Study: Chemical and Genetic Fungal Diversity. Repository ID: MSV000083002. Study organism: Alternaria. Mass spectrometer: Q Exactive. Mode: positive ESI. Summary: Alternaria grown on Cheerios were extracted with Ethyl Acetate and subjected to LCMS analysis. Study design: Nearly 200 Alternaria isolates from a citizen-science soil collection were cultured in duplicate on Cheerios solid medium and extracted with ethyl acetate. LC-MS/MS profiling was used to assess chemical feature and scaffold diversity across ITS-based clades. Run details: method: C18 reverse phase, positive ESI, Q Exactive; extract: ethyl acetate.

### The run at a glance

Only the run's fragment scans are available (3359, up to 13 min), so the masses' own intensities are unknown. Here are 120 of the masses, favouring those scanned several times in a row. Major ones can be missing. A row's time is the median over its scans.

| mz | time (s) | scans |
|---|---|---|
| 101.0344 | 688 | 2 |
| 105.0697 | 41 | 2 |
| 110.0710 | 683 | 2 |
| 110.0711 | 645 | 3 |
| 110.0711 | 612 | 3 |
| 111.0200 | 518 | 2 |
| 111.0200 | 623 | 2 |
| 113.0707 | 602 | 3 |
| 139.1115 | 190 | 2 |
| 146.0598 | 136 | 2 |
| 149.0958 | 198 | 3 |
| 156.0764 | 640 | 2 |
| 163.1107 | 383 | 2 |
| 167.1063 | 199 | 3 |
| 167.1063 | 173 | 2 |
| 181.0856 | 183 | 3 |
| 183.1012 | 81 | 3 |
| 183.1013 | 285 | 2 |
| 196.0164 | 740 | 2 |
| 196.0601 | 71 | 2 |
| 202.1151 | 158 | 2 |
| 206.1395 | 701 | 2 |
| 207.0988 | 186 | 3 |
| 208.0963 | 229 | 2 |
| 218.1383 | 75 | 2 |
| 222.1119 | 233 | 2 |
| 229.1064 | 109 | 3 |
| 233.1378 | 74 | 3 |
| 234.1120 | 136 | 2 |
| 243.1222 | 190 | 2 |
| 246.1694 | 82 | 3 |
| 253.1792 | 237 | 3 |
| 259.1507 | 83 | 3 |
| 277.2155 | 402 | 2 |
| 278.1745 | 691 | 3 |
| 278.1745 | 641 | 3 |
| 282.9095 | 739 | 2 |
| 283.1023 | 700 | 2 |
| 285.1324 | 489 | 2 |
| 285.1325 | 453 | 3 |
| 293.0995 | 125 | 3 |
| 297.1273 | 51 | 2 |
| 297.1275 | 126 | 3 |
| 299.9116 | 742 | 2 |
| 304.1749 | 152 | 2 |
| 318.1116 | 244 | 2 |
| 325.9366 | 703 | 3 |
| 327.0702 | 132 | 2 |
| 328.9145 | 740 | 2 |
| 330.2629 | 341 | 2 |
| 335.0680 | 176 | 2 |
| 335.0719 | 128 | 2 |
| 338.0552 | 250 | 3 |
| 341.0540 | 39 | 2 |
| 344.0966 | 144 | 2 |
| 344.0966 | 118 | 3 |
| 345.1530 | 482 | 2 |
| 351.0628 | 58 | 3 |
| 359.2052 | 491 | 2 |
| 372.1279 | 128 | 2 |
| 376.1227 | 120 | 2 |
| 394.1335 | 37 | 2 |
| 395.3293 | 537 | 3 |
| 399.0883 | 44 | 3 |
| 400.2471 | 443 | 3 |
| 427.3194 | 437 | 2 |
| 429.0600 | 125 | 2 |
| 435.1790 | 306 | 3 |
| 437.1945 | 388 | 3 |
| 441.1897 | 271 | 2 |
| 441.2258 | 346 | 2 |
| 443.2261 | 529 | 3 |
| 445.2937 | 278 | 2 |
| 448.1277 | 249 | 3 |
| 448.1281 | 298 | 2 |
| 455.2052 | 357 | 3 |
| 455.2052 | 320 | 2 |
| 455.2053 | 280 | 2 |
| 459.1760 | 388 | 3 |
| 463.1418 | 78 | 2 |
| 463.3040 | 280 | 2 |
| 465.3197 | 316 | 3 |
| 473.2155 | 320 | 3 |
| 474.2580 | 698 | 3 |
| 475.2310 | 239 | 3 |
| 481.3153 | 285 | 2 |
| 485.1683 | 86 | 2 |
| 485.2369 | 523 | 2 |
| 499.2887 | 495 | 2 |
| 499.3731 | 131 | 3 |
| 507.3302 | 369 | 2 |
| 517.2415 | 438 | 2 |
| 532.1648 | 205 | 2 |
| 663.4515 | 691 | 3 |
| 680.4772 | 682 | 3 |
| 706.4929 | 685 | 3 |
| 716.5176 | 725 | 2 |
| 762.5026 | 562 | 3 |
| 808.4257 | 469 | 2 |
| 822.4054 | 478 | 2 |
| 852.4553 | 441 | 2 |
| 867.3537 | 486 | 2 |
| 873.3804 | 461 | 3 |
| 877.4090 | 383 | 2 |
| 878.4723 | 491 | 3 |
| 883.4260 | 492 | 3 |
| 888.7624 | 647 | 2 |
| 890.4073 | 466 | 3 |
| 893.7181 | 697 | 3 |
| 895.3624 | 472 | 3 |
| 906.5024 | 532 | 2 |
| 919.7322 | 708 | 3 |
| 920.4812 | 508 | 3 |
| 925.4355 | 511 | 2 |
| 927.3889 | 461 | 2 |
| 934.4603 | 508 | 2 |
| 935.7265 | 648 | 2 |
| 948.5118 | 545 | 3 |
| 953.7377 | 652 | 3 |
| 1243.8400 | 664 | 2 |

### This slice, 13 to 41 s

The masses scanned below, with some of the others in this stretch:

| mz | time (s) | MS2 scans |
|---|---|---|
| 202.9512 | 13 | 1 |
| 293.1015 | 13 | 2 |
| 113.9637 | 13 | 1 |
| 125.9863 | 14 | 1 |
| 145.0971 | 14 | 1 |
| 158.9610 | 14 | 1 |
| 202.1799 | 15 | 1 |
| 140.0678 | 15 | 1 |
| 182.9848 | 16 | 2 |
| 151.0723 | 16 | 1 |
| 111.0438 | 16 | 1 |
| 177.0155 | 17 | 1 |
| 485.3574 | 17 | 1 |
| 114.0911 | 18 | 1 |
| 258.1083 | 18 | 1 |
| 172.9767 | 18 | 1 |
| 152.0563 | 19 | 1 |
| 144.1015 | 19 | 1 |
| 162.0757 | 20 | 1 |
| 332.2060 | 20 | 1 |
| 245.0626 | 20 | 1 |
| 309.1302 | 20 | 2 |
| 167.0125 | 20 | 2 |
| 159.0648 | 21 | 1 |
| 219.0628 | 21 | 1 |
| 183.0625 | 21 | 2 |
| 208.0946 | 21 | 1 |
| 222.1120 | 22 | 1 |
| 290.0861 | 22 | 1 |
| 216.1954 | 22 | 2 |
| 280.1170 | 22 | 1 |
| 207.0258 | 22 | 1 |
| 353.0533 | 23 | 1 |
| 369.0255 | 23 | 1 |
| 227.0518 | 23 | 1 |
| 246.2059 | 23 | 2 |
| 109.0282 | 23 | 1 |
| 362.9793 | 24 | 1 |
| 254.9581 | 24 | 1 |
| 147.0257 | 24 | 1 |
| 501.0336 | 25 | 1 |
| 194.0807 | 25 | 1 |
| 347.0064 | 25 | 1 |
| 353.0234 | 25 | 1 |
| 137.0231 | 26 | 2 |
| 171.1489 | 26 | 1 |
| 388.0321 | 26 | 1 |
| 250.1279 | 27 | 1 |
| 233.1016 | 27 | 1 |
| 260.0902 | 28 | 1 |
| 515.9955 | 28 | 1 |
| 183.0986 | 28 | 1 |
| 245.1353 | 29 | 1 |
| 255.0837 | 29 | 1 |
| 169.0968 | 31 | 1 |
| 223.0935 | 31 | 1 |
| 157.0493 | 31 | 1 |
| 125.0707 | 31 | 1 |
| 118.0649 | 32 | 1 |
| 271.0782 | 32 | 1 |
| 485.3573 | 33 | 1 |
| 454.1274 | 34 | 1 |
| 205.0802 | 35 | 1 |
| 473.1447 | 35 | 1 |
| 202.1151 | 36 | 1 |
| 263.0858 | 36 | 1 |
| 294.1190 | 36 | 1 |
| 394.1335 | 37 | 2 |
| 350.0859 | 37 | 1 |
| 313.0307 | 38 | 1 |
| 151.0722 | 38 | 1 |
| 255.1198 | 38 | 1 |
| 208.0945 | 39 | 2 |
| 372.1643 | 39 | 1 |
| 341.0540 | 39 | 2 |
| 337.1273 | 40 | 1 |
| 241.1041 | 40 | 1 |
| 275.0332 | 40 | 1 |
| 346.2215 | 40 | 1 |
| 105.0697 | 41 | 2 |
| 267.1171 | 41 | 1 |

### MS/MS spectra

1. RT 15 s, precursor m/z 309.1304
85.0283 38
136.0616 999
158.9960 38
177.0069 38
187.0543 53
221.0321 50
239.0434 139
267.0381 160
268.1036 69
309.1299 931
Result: Likely NECA, CCNC(=O)C1OC(n2cnc3c(N)ncnc32)C(O)C1O or a close isomer (C12H16N6O4, [M+H]+). A better scan would help confirm this. (p = 0.72).
Peak formulas, by exact mass:
  136.0616 = C5H6N5+ loss of C7H11NO4
  268.1036 = C10H14N5O4+ loss of C2H3N
  309.1299 = C12H17N6O4+ precursor
Candidates for C12H16N6O4 [M+H]+, with the chance of each:
  NECA, CCNC(=O)C1OC(n2cnc3c(N)ncnc32)C(O)C1O (35%)
  not listed (65%)

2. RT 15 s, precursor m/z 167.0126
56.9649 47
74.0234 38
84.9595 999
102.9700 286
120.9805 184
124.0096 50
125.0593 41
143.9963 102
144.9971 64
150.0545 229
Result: Reads as calcium adduct ion (CaC5H7N2O2+). A better scan would help confirm this. (p = 0.84)

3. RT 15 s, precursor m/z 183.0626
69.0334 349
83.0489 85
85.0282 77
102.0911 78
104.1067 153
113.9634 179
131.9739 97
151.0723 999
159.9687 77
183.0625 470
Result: Ion formula probably C7H12NaO4+. A better scan would help confirm this.

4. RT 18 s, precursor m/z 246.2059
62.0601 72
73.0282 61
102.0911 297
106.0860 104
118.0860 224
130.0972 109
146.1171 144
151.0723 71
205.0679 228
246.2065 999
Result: Ion C13H28NO3+, likely [M+H]+ of C13H27NO3; structure open. (p = 0.72).
Peak formulas, by exact mass:
  62.0601 = C2H8NO+ loss of C11H20O2
  73.0282 = C3H5O2+ loss of C10H23NO
  102.0911 = C5H12NO+ loss of C8H16O2
  106.0860 = C4H12NO2+ loss of C9H16O
  118.0860 = C5H12NO2+ loss of C8H16O
  146.1171 = C7H16NO2+ loss of C6H12O
  246.2065 = C13H28NO3+ precursor
Candidates for C13H27NO3 [M+H]+, with the chance of each:
  CC1(C)CC(O)CC(C)(C)N1CCOCCO (in silico) (13%)
  CC1CC(C)C(CN(CCO)CCO)C(O)C1 (4%)
  not listed (83%)

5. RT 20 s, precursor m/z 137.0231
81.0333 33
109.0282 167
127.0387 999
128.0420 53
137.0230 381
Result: The ion is C7H5O3+. Some main peaks are unassigned, so the spectrum may be mixed.

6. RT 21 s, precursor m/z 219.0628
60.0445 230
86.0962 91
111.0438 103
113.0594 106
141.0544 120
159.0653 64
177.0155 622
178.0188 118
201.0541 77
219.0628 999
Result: Precursor loses C3H6 to 177.0155. Fragments with one fitting formula: 141.0544 C7H9O3+, 113.0594 C6H9O2+, 111.0438 C6H7O2+, 86.0962 C5H12N+, 60.0445 C2H6NO+.

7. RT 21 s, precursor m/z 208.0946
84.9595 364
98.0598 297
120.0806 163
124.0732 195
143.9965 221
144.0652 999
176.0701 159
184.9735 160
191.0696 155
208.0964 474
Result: Ion formula probably C9H15NNaO3+. Another ion of the same compound would help confirm this. (p = 0.74).
Peak formulas, by exact mass:
  98.0598 = C5H8NO+ loss of C4H7NaO2
  120.0806 = C8H10N+
  124.0732 = C5H11NNaO+ loss of C4H4O2
  144.0652 = C6H10NO3+ loss of C3H5Na
  208.0964 = C9H15NNaO3+ precursor

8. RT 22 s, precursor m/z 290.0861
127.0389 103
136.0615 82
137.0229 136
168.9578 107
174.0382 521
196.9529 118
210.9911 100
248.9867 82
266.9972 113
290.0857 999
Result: Ion C10H13N5NaO4+, likely [M+Na]+ of C10H13N5O4; structure open. A better scan would help confirm this. (p = 0.72).
Peak formulas, by exact mass:
  127.0389 = C6H7O3+ loss of C4H6N5NaO
  136.0615 = C5H6N5+ loss of C5H7NaO4
  137.0229 = C7H5O3+ loss of C3H8N5NaO
  174.0382 = C5H5N5NaO+ loss of C5H8O3
  290.0857 = C10H13N5NaO4+ precursor
Candidates for C10H13N5O4 [M+Na]+, with the chance of each:
  2'-Deoxyguanosine, N=c1nc(O)c2ncn(C3CC(O)C(CO)O3)c2[nH]1 (20%)
  Nc1nc(=O)c2ncn(C3OC(CO)CC3O)c2[nH]1 (4%)
  Nn1cnc2c(ncn2C2CC(O)C(CO)O2)c1=O (3%)
  not listed (73%)

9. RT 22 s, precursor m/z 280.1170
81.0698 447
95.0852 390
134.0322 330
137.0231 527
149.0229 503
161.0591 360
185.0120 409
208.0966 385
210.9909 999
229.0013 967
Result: The ion is C14H18NO5+. A better scan would help confirm this. (p = 0.92).
Peak formulas, by exact mass:
  81.0698 = C6H9+ loss of C8H9NO5
  95.0852 = C7H11+ loss of C7H7NO5
  137.0231 = C7H5O3+ loss of C7H13NO2
  149.0229 = C8H5O3+ loss of C6H13NO2
  161.0591 = C10H9O2+ loss of C4H9NO3
  208.0966 = C11H14NO3+ loss of C3H4O2
Candidates for C14H17NO5 [M+H]+, with the chance of each:
  C=C1C(O)C2(C(=O)N1OC)C(=CCC)C=CC(=O)C2O (34%)
  CCC=C1C=CC(=O)C(O)C12C(=O)N(OC)C1(C)OC21 (6%)
  not listed (60%)

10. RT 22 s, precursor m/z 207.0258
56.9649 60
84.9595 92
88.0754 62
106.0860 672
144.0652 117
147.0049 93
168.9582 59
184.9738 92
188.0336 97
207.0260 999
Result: Ion formula probably C8H8NaO5+. Another ion of the same compound would help confirm this.

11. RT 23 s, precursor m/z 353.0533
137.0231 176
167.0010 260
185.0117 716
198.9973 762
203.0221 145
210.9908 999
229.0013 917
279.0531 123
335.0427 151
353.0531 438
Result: Reads as calcium adduct ion (CaC9H18N4O6Cl+). (p = 0.61)

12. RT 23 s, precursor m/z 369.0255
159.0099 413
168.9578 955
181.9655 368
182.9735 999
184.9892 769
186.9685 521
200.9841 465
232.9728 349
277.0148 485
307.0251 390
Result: Reads as iron adduct ion (FeC15H16NO5Na+). (p = 0.88)

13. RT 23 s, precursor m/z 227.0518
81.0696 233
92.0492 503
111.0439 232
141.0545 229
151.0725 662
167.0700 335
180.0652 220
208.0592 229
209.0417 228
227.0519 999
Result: Precursor loses H2O to 209.0417. Fragments with one fitting formula: 141.0545 C7H9O3+, 111.0439 C6H7O2+, 92.0492 C6H6N+.

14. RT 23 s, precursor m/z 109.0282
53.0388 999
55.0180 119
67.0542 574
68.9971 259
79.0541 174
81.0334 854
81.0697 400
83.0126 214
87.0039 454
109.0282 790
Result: Tentatively 5-Hydroxymethyl-2-furancarboxaldehyde, O=Cc1ccc(CO)o1 or a related isomer (C6H6O3, [M+H-H2O]+). (p = 0.54).
Peak formulas, by exact mass:
  53.0388 = C4H5+ loss of C2O2
  55.0180 = C3H3O+ loss of C3H2O
  68.9971 = C3HO2+ loss of C3H4
  81.0334 = C5H5O+ loss of CO
  83.0126 = C4H3O2+ loss of C2H2
  109.0282 = C6H5O2+ precursor
Candidates, with the chance of each:
  5-Hydroxymethyl-2-furancarboxaldehyde, O=Cc1ccc(CO)o1 as [M+H-H2O]+ (27%)
  1,4-benzoquinone, O=C1C=CC(=O)C=C1 as [M+H]+ (4%)
  not listed (69%)

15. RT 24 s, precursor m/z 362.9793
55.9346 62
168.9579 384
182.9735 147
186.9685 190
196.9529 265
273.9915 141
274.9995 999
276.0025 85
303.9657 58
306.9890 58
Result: Reads as inorganic or metal-containing ion. (p = 0.80)

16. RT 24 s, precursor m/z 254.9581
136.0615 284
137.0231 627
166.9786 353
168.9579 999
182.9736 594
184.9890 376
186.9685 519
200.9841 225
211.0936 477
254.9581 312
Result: Reads as iron adduct ion (FeC8H7O6+). (p = 0.81)

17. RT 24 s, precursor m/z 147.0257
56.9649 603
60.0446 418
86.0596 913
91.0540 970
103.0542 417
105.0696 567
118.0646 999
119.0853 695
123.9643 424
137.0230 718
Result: No annotation.

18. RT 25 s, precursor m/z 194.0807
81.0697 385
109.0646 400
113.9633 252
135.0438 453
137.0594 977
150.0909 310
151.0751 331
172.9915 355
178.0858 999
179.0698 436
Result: The ion is C10H12NO3+. A better scan would help confirm this. (p = 0.95).
Peak formulas, by exact mass:
  81.0697 = C6H9+ loss of C4H3NO3
  109.0646 = C7H9O+ loss of C3H3NO2
  135.0438 = C8H7O2+ loss of C2H5NO
  137.0594 = C8H9O2+ loss of C2H3NO
  150.0909 = C9H12NO+ loss of CO2
  151.0751 = C9H11O2+ loss of HNCO

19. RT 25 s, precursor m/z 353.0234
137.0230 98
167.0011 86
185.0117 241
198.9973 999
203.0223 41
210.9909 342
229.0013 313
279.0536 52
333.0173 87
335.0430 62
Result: Ion formula probably C11H15KNaO9+. Another ion of the same compound would help confirm this. (p = 0.63).
Peak formulas, by exact mass:
  137.0230 = C7H5O3+
  198.9973 = C4H9KNaO5+ loss of C7H6O4

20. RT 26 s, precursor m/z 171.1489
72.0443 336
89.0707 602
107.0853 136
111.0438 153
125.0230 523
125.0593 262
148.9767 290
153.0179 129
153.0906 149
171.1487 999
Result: Ion formula probably C9H19N2O+.

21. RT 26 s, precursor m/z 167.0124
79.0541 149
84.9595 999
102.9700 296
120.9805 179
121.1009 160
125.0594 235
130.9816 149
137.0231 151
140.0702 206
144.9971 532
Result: Reads as inorganic or metal-containing ion. A better scan would help confirm this. (p = 0.78)

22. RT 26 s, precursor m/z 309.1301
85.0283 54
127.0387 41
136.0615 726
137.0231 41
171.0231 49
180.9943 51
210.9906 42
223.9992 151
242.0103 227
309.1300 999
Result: Ion C12H17N6O4+, likely [M+H]+ of C12H16N6O4; structure open. (p = 0.77).
Peak formulas, by exact mass:
  85.0283 = C4H5O2+
  127.0387 = C6H7O3+ loss of C6H10N6O
  136.0615 = C5H6N5+ loss of C7H11NO4
  137.0231 = C7H5O3+ loss of C5H12N6O
  309.1300 = C12H17N6O4+ precursor
Candidates for C12H16N6O4 [M+H]+, with the chance of each:
  NECA, CCNC(=O)C1OC(n2cnc3c(N)ncnc32)C(O)C1O (27%)
  CC(=N)OCC1OC(n2cnc3c(N)ncnc32)C(O)C1O (in silico) (3%)
  not listed (70%)

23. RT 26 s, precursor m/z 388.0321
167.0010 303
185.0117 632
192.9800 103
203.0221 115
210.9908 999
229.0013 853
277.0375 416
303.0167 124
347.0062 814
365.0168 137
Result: Formula candidates: C14H14NO10S+, score 0.44.

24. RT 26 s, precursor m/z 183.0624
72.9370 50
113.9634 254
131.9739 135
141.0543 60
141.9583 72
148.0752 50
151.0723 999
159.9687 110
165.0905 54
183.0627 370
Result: Ion C7H12NaO4+, likely [M+Na]+ of C7H12O4; structure open.

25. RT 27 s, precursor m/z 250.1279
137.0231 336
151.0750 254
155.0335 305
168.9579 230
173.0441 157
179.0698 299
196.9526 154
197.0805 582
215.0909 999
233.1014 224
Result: Ion C10H20NO6+, likely [M+NH4]+ of C10H16O6; structure open. (p = 0.99).
Peak formulas, by exact mass:
  137.0231 = C7H5O3+
  151.0750 = C9H11O2+
  155.0335 = C7H7O4+
  173.0441 = C7H9O5+
  179.0698 = C10H11O3+
  197.0805 = C10H13O4+ loss of 2 H2O + NH3
  215.0909 = C10H15O5+ loss of H2O + NH3
  233.1014 = C10H17O6+ loss of NH3

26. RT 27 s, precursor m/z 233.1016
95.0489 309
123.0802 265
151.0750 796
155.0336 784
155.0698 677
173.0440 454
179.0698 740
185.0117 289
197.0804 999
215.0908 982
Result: Comes out with scan 25, and the two masses fit one molecule, C10H16O6, as [M+NH4]+ there and [M+H]+ here. So this ion is probably C10H17O6+.
Peak formulas, by exact mass:
  95.0489 = C6H7O+ loss of C4H10O5
  123.0802 = C8H11O+ loss of C2H6O5
  151.0750 = C9H11O2+
  155.0336 = C7H7O4+
  155.0698 = C8H11O3+ loss of C2H6O3
  173.0440 = C7H9O5+ loss of C3H8O
  179.0698 = C10H11O3+ loss of 3 H2O
  197.0804 = C10H13O4+ loss of 2 H2O
  215.0908 = C10H15O5+ loss of H2O

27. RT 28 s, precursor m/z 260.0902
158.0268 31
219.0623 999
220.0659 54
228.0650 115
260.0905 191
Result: Ion formula probably C14H14NO4+. A better scan would help confirm this. Some main peaks are unassigned, so the spectrum may be mixed.

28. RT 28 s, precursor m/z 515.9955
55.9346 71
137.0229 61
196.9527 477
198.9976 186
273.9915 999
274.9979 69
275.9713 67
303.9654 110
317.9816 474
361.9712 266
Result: Reads as inorganic or metal-containing ion. (p = 0.80)

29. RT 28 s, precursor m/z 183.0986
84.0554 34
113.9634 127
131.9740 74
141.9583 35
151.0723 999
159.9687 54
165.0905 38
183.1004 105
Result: Ion formula probably C6H11N6O+. Possibly formed in the source. (p = 0.90)

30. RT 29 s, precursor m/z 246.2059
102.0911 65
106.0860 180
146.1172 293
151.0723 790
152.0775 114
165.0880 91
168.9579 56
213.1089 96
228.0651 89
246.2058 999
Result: The ion is C13H28NO3+. A better scan would help confirm this.

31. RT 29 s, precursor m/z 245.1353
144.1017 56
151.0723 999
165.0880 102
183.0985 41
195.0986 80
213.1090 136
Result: Ion formula probably C8H17N6O3+. A better scan would help confirm this. (p = 0.67).
Peak formulas, by exact mass:
  165.0880 = C6H9N6+
  183.0985 = C6H11N6O+ loss of C2H6O2
  195.0986 = C7H11N6O+
  213.1090 = C7H13N6O2+ loss of CH4O
Candidates for C8H16N6O3 [M+H]+, with the chance of each:
  COCNc1nc(NCO)nc(NCOC)n1 (25%)
  COCN(COC)c1nc(N)nc(NCO)n1 (11%)
  not listed (64%)

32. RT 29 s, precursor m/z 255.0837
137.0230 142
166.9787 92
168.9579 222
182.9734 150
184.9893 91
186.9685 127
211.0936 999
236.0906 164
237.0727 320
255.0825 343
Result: Appears at about the same time as scan 25, and the two masses fit one molecule, C10H16O6, as [M+NH4]+ there and [M+Na]+ here. The ion is then C10H16NaO6+.
Peak formulas, by exact mass:
  137.0230 = C7H5O3+
  211.0936 = C9H16NaO4+ loss of CO2
  237.0727 = C10H14NaO5+ loss of H2O
  255.0825 = C10H16NaO6+ precursor

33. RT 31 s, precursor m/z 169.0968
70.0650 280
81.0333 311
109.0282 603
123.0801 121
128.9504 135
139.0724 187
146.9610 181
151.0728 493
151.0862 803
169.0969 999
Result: Ion formula probably C8H13N2O2+. (p = 0.78).
Peak formulas, by exact mass:
  70.0650 = C4H8N+ loss of C4H5NO2
  81.0333 = C5H5O+ loss of C3H8N2O
  109.0282 = C6H5O2+ loss of C2H8N2
  151.0862 = C8H11N2O+ loss of H2O
  169.0969 = C8H13N2O2+ precursor

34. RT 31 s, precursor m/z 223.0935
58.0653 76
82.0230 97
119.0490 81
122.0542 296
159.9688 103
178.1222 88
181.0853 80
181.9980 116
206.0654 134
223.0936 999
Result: Ion formula probably C10H16NaO4+.

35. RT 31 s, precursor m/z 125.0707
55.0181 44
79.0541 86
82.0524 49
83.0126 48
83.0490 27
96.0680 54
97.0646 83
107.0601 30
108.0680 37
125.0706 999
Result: Ion C6H9N2O+, likely [M+H]+ of C6H8N2O; structure open. (p = 0.82).
Peak formulas, by exact mass:
  55.0181 = C3H3O+ loss of C3H6N2
  83.0490 = C5H7O+ loss of CH2N2
  107.0601 = C6H7N2+ loss of H2O
  108.0680 = C6H8N2+•
  125.0706 = C6H9N2O+ precursor

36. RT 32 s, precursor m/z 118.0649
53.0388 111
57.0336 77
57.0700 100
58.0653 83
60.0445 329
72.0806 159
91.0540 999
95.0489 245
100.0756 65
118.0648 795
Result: The ion is C8H8N+. A better scan would help confirm this. (p = 0.96).
Peak formulas, by exact mass:
  53.0388 = C4H5+ loss of C4H3N
  91.0540 = C7H7+ loss of HCN
  118.0648 = C8H8N+ precursor

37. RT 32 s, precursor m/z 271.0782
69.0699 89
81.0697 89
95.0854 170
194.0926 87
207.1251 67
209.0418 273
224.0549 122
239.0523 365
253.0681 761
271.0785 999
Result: Ion C10H16NaO7+, likely [M+Na]+ of C10H16O7; structure open. (p = 0.93).
Peak formulas, by exact mass:
  69.0699 = C5H9+
  81.0697 = C6H9+ loss of C4H7NaO7
  95.0854 = C7H11+ loss of C3H5NaO7
  209.0418 = C8H10NaO5+ loss of C2H6O2
  239.0523 = C9H12NaO6+ loss of CH4O
  253.0681 = C10H14NaO6+ loss of H2O
  271.0785 = C10H16NaO7+ precursor

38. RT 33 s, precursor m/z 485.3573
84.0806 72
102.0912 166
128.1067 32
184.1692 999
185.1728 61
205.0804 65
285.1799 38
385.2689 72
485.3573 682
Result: Ion formula probably C26H49N2O6+. (p = 0.50).
Peak formulas, by exact mass:
  84.0806 = C5H10N+
  102.0912 = C5H12NO+
  184.1692 = C11H22NO+
  385.2689 = C20H37N2O5+ loss of C6H12O
  485.3573 = C26H49N2O6+ precursor
Candidates for C26H48N2O6 [M+H]+, with the chance of each:
  CC1(C)CC(O)CC(C)(C)N1CCOC(=O)CCC(=O)OCCN1C(C)(C)CC(O)CC1(C)C (in silico) (16%)
  not listed (84%)

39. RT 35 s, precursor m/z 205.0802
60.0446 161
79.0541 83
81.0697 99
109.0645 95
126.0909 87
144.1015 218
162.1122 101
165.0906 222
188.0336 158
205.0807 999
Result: Fragments with one fitting formula: 126.0909 C7H12NO+, 79.0541 C6H7+, 60.0446 C2H6NO+.

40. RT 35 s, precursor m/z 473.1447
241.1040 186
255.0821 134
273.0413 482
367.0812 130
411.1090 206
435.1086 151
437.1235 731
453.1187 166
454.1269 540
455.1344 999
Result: Ion formula probably C25H21N4O6+. (p = 0.60).
Peak formulas, by exact mass:
  367.0812 = C21H11N4O3+ loss of C4H10O3
  437.1235 = C25H17N4O4+ loss of 2 H2O
  454.1269 = C25H18N4O5+•
  455.1344 = C25H19N4O5+ loss of H2O
Candidates for C25H20N4O6 [M+H]+, with the chance of each:
  CC1=NN(c2ccc(C(=O)O)cc2)C(=O)C1=CC=Cc1c(C)[nH]n(-c2ccc(C(=O)O)cc2)c1=O (15%)
  not listed (85%)

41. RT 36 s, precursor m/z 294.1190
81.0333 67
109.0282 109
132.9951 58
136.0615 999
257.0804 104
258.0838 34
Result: Ion C12H16N5O4+, likely [M+H]+ of C12H15N5O4; structure open. (p = 0.94).
Peak formulas, by exact mass:
  81.0333 = C5H5O+
  109.0282 = C6H5O2+ loss of C6H11N5O2
  136.0615 = C5H6N5+ loss of C7H10O4
Candidates for C12H15N5O4 [M+H]+, with the chance of each:
  COC(=O)C1CC(n2cnc3c(N)ncnc32)OC1CO (23%)
  CC(=O)OC1CC(n2cnc3c(N)ncnc32)OC1CO (3%)
  not listed (74%)

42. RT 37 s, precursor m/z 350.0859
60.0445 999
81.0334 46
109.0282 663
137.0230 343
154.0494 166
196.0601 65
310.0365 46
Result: Ion formula probably C16H16NO8+. (p = 0.51).
Peak formulas, by exact mass:
  60.0445 = C2H6NO+
  81.0334 = C5H5O+
  109.0282 = C6H5O2+
  137.0230 = C7H5O3+
  154.0494 = C7H8NO3+ loss of C9H8O5
  196.0601 = C9H10NO4+ loss of C7H6O4

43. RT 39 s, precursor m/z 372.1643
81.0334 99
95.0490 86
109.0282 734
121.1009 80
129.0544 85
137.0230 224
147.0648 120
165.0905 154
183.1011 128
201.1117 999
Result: Ion C17H26NO8+, likely [M+NH4]+ of C17H22O8; structure open. (p = 0.78).
Peak formulas, by exact mass:
  81.0334 = C5H5O+
  95.0490 = C6H7O+
  109.0282 = C6H5O2+
  121.1009 = C9H13+
  129.0544 = C6H9O3+
  137.0230 = C7H5O3+
  147.0648 = C6H11O4+
  165.0905 = C10H13O2+
  183.1011 = C10H15O3+ loss of C7H11NO5
  201.1117 = C10H17O4+ loss of C7H9NO4

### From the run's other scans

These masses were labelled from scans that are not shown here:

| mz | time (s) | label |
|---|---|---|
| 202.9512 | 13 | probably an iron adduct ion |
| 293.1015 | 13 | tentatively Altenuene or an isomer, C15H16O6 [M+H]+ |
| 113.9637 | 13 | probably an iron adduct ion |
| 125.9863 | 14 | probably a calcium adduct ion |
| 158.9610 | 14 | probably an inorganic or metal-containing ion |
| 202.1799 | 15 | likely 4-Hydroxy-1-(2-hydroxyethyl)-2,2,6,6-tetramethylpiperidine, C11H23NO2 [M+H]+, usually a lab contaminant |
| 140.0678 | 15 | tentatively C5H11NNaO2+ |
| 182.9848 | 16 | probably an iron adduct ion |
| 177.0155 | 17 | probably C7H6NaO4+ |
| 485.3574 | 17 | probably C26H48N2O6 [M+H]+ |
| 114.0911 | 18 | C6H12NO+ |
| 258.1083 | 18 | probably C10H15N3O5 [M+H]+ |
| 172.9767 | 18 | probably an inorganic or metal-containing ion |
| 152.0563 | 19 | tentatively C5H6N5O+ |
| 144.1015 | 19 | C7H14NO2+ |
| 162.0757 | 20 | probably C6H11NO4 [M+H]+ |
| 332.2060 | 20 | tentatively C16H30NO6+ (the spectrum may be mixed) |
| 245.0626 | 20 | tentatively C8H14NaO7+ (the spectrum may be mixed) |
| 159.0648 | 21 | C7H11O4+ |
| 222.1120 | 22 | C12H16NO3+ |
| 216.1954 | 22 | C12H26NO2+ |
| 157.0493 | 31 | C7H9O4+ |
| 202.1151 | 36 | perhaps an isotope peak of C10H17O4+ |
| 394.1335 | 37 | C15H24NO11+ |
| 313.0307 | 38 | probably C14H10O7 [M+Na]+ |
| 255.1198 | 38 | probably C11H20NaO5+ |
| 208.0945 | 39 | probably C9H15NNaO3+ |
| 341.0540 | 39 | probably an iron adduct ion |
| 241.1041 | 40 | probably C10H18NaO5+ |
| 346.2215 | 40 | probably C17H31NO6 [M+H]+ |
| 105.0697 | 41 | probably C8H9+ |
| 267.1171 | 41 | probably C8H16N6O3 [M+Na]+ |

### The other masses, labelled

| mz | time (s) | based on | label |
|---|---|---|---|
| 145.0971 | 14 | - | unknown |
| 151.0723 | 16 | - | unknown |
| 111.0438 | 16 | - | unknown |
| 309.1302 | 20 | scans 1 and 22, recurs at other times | likely NECA or an isomer, C12H16N6O4 [M+H]+ (perhaps background, or a peak's tail) |
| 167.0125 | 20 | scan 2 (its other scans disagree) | probably a calcium adduct ion |
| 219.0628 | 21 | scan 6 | unknown |
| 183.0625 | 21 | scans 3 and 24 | probably C7H12O4 [M+Na]+ |
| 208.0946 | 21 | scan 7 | tentatively C9H15NNaO3+ |
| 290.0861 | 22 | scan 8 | probably C10H13N5O4 [M+Na]+ |
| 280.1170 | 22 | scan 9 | probably C14H18NO5+ |
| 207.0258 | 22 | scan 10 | tentatively C8H8NaO5+ |
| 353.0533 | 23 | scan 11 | probably a calcium adduct ion |
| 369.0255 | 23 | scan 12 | probably an iron adduct ion |
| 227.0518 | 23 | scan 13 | unknown |
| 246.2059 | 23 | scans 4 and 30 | probably C13H27NO3 [M+H]+ |
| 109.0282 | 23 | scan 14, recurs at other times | tentatively 5-Hydroxymethyl-2-furancarboxaldehyde or an isomer, C6H6O3 [M+H-H2O]+ (perhaps background, or a peak's tail) |
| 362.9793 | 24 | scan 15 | probably an inorganic or metal-containing ion |
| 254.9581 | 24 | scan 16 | probably an iron adduct ion |
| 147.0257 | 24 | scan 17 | unknown |
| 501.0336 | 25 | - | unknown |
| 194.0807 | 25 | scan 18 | probably C10H12NO3+ |
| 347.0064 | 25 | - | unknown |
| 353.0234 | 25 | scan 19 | tentatively C11H15KNaO9+ |
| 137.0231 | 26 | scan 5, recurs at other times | probably C7H5O3+ (the spectrum may be mixed) (perhaps background, or a peak's tail) |
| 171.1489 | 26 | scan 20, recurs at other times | tentatively C9H19N2O+ (perhaps background, or a peak's tail) |
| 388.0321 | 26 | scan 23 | unknown |
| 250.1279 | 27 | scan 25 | probably C10H16O6 [M+NH4]+ |
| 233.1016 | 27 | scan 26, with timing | probably [M+H]+ of the molecule that gives 250.1279 (C10H16O6) |
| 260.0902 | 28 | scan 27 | tentatively C14H14NO4+ (the spectrum may be mixed) |
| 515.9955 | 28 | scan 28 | probably an inorganic or metal-containing ion |
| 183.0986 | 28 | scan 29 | tentatively C6H11N6O+ |
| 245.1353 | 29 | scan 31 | tentatively C8H17N6O3+ |
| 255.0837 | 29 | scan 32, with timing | probably [M+Na]+ of the molecule that gives 250.1279 (C10H16O6) |
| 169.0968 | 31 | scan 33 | tentatively C8H13N2O2+ |
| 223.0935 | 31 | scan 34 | tentatively C10H16NaO4+ |
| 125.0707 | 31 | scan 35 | probably C6H8N2O [M+H]+ |
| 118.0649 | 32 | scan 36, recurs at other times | probably C8H8N+ (perhaps background, or a peak's tail) |
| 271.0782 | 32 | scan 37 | probably C10H16O7 [M+Na]+ |
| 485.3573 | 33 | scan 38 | tentatively C26H49N2O6+ |
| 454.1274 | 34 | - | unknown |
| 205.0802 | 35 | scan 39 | unknown |
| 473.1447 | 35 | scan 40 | tentatively C25H21N4O6+ |
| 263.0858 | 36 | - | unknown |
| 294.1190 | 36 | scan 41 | probably C12H15N5O4 [M+H]+ |
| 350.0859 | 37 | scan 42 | tentatively C16H16NO8+ |
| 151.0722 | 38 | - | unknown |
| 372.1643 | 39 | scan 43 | probably C17H22O8 [M+NH4]+ |
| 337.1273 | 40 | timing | probably [M+H-H2O]+ of the molecule that gives 372.1643 (C17H22O8) |
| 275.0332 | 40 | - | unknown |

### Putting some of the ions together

- At 27 s, 3 masses probably come from one molecule, C10H16O6: 250.1279 [M+NH4]+, 233.1016 [M+H]+ and 255.0837 [M+Na]+.
- At 39 s, 2 masses probably come from one molecule, C17H22O8: 372.1643 [M+NH4]+ and 337.1273 [M+H-H2O]+.